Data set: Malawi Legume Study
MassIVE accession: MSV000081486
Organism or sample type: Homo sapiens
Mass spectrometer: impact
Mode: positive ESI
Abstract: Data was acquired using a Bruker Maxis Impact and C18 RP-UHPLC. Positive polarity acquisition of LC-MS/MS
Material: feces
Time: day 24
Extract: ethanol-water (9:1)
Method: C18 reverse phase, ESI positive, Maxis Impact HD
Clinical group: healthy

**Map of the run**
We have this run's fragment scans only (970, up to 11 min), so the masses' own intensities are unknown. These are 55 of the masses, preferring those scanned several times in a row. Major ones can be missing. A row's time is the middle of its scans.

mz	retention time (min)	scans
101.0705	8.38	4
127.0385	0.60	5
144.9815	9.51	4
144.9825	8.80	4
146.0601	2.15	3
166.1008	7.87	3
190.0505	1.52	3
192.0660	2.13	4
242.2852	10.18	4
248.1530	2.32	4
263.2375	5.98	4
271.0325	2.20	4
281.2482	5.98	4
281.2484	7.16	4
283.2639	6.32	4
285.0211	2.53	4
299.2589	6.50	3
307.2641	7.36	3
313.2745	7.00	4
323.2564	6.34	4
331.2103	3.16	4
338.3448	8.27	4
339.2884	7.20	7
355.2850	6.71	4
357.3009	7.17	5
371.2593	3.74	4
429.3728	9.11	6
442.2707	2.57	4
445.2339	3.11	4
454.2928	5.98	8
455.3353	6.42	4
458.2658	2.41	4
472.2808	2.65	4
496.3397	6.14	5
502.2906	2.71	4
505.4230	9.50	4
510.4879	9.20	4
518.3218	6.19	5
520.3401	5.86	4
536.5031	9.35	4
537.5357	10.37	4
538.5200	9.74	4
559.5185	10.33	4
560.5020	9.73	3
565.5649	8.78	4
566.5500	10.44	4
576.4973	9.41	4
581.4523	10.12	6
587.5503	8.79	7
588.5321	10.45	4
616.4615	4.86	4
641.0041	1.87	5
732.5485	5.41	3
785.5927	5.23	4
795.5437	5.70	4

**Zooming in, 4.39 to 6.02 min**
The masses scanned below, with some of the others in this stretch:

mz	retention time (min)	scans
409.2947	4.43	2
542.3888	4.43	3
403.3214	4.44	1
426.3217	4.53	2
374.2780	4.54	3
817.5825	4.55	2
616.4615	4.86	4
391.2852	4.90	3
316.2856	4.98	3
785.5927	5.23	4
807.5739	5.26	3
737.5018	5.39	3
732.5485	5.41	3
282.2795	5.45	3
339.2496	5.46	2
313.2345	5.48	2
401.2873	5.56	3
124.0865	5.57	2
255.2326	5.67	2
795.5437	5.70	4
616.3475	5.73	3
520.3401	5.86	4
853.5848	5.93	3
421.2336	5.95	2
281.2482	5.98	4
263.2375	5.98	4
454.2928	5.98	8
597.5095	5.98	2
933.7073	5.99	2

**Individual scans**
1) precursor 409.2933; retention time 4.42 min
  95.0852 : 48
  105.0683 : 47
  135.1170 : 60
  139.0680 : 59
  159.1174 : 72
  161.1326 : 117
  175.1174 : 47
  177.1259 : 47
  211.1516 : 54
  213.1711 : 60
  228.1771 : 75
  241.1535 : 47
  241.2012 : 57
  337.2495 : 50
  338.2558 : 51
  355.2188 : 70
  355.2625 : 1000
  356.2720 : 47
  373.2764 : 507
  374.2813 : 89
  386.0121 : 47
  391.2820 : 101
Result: Tentative composition C24H41O5+. Likely class: Steroids and steroid derivatives.
Peak formulas, by exact mass:
391.2820 = C24H39O4+ (H2O lost)
373.2764 = C24H37O3+ (2 H2O lost)
355.2625 = C24H35O2+ (3 H2O lost)
161.1326 = C12H17+
159.1174 = C12H15+
135.1170 = C10H15+
95.0852 = C7H11+
Candidates for C24H40O5 [M+H]+, with the chance of each:
Muricholic acid, CC(CCC(=O)O)C1CCC2C3C(O)C(O)C4CC(O)CCC4(C)C3CCC12C (11%)
something else (89%)

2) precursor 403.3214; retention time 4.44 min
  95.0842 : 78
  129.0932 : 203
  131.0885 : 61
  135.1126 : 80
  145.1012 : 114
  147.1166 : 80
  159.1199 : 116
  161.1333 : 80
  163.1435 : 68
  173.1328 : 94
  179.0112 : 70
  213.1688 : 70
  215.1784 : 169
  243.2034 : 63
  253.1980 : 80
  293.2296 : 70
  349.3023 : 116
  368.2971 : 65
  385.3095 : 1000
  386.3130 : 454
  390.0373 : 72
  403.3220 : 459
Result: The ion is C26H43O3+.
Peak formulas, by exact mass:
403.3220 = C26H43O3+ precursor
385.3095 = C26H41O2+ (H2O lost)
215.1784 = C16H23+
173.1328 = C13H17+
161.1333 = C12H17+
147.1166 = C11H15+
145.1012 = C11H13+

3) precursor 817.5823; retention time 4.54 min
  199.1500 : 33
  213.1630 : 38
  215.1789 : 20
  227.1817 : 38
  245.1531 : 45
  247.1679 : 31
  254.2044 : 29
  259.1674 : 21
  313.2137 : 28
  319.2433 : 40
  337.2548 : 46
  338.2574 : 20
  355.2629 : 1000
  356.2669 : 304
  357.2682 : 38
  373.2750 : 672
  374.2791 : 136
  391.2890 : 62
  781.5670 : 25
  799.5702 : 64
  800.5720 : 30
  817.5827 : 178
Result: The ion is C48H81O10+.
Peak formulas, by exact mass:
817.5827 = C48H81O10+ precursor
799.5702 = C48H79O9+ (H2O lost)
373.2750 = C24H37O3+
355.2629 = C24H35O2+
337.2548 = C24H33O+
245.1531 = C16H21O2+

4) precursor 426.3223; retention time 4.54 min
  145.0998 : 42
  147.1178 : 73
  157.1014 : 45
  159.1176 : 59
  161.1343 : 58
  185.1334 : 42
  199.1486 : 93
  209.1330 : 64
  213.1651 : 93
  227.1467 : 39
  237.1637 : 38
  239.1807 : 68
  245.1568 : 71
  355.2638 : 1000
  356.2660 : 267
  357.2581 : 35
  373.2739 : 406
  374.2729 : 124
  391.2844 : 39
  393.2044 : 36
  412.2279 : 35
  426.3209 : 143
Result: Formula C24H40O5, ion [M+NH4]+. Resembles cholic acid (CC(CCC(=O)O)C1CCC2C3C(O)CC4CC(O)CCC4(C)C3CC(O)C12C) but not peak for peak; possibly an isomer. Class: Lipids and lipid-like molecules / Steroids and steroid derivatives.
Peak formulas, by exact mass:
426.3209 = C24H44NO5+ precursor
391.2844 = C24H39O4+ (H2O + NH3 lost)
373.2739 = C24H37O3+ (2 H2O + NH3 lost)
355.2638 = C24H35O2+
213.1651 = C16H21+
209.1330 = C16H17+
199.1486 = C15H19+
185.1334 = C14H17+
159.1176 = C12H15+
157.1014 = C12H13+
147.1178 = C11H15+

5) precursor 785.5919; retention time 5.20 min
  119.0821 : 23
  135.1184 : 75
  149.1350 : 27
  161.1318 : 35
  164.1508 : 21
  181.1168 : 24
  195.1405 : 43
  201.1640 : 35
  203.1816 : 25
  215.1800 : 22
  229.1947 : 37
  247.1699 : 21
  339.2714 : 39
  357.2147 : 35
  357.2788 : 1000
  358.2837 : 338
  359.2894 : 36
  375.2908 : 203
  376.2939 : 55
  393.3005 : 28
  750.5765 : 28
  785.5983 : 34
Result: The ion is C48H81O8+. Likely class: Steroids and steroid derivatives.
Peak formulas, by exact mass:
785.5983 = C48H81O8+ precursor
375.2908 = C24H39O3+
357.2788 = C24H37O2+

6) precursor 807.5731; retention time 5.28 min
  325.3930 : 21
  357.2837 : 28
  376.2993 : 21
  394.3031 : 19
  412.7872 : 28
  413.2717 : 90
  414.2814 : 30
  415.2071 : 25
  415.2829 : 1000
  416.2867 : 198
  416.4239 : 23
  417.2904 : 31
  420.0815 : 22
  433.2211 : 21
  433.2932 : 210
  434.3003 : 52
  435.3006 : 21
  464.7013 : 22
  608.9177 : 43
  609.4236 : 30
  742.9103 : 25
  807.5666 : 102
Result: The ion is C48H80NaO8+. Likely class: Steroids and steroid derivatives.
Peak formulas, by exact mass:
807.5666 = C48H80NaO8+ precursor
413.2717 = C26H37O4+

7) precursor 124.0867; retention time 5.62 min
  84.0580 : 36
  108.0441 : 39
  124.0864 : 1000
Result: The ion is C6H10N3+. A better scan would help confirm this.

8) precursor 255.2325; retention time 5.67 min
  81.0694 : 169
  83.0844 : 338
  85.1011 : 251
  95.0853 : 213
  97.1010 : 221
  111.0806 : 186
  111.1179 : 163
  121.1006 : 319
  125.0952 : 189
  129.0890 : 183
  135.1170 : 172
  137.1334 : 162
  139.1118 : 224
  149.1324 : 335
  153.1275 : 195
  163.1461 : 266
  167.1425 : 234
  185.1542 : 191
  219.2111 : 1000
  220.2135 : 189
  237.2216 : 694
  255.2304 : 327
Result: The ion is C16H31O2+.
Peak formulas, by exact mass:
255.2304 = C16H31O2+ precursor
237.2216 = C16H29O+ (H2O lost)
219.2111 = C16H27+ (2 H2O lost)
185.1542 = C11H21O2+ (C5H10 lost)
167.1425 = C11H19O+ (C5H12O lost)
153.1275 = C10H17O+
139.1118 = C9H15O+
137.1334 = C10H17+
135.1170 = C10H15+
125.0952 = C8H13O+
121.1006 = C9H13+
111.1179 = C8H15+
111.0806 = C7H11O+
97.1010 = C7H13+
95.0853 = C7H11+
85.1011 = C6H13+
81.0694 = C6H9+

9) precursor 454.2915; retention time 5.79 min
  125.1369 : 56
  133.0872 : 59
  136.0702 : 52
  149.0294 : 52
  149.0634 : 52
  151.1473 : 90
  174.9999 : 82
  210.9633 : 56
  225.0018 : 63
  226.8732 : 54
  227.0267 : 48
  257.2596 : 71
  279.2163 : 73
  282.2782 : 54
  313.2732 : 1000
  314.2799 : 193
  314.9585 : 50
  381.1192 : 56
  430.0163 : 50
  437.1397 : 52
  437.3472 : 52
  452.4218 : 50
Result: Lipid: LPE 16:0 (C21H44NO7P, [M+H]+). The spectrum gives chain length, not branching or attachment site.
Peak formulas, by exact mass:
313.2732 = C19H37O3+
282.2782 = C18H36NO+
174.9999 = C2H8O7P+
151.1473 = C11H19+
133.0872 = C6H13O3+

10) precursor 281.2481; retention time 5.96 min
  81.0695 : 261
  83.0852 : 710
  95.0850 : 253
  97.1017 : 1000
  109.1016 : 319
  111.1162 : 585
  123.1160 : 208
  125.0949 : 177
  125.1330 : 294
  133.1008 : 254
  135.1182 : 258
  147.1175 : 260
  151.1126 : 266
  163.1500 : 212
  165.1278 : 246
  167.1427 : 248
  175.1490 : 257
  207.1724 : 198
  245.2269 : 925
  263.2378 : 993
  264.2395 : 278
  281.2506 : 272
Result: The ion is C18H33O2+. Likely class: Fatty Acyls.
Peak formulas, by exact mass:
281.2506 = C18H33O2+ precursor
263.2378 = C18H31O+ (H2O lost)
245.2269 = C18H29+ (2 H2O lost)
167.1427 = C11H19O+
165.1278 = C11H17O+
151.1126 = C10H15O+
147.1175 = C11H15+
135.1182 = C10H15+
133.1008 = C10H13+
125.1330 = C9H17+
123.1160 = C9H15+
111.1162 = C8H15+
109.1016 = C8H13+
97.1017 = C7H13+
95.0850 = C7H11+
83.0852 = C6H11+
81.0695 = C6H9+

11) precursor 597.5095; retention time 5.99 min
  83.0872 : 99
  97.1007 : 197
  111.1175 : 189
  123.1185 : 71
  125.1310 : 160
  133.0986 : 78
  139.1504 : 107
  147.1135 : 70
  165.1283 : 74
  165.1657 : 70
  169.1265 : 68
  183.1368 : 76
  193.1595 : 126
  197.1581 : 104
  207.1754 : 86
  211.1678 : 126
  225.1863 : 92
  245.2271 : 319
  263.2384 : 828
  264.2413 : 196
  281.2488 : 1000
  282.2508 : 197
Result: The ion is C36H69O6+. Likely class: Fatty Acyls.
Peak formulas, by exact mass:
281.2488 = C18H33O2+
263.2384 = C18H31O+
245.2271 = C18H29+
225.1863 = C14H25O2+
207.1754 = C14H23O+
193.1595 = C13H21O+
165.1283 = C11H17O+
111.1175 = C8H15+
97.1007 = C7H13+

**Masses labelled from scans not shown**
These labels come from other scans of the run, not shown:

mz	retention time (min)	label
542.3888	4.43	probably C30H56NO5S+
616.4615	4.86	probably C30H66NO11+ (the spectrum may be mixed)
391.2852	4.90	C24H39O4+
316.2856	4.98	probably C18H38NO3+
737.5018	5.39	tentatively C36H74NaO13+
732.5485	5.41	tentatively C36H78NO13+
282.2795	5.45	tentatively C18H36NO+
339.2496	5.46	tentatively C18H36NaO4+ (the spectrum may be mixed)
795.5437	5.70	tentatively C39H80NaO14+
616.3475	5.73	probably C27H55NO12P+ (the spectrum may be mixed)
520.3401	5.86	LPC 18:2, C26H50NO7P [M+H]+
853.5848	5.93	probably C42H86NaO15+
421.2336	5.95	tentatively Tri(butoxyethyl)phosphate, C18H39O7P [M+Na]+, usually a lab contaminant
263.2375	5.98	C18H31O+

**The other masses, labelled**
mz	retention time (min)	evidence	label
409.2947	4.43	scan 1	tentatively C24H41O5+
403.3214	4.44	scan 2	C26H43O3+
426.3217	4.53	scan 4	tentatively cholic acid or an isomer, C24H40O5 [M+NH4]+
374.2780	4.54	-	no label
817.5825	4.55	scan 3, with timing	probably [2M+H]+ of the molecule that gives 426.3217 (tentatively cholic acid or an isomer)
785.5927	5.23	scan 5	C48H81O8+
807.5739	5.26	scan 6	C48H80NaO8+
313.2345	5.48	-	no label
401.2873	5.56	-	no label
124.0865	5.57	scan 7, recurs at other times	probably C6H10N3+ (perhaps background, or a peak's tail)
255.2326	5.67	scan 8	C16H31O2+
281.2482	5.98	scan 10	C18H33O2+
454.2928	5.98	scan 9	LPE 16:0, C21H44NO7P [M+H]+
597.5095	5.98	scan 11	C36H69O6+
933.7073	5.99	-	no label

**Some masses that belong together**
- At 4.53 min, 2 masses probably come from one molecule, tentatively cholic acid or an isomer (C24H40O5): 426.3217 [M+NH4]+ and 817.5825 [2M+H]+.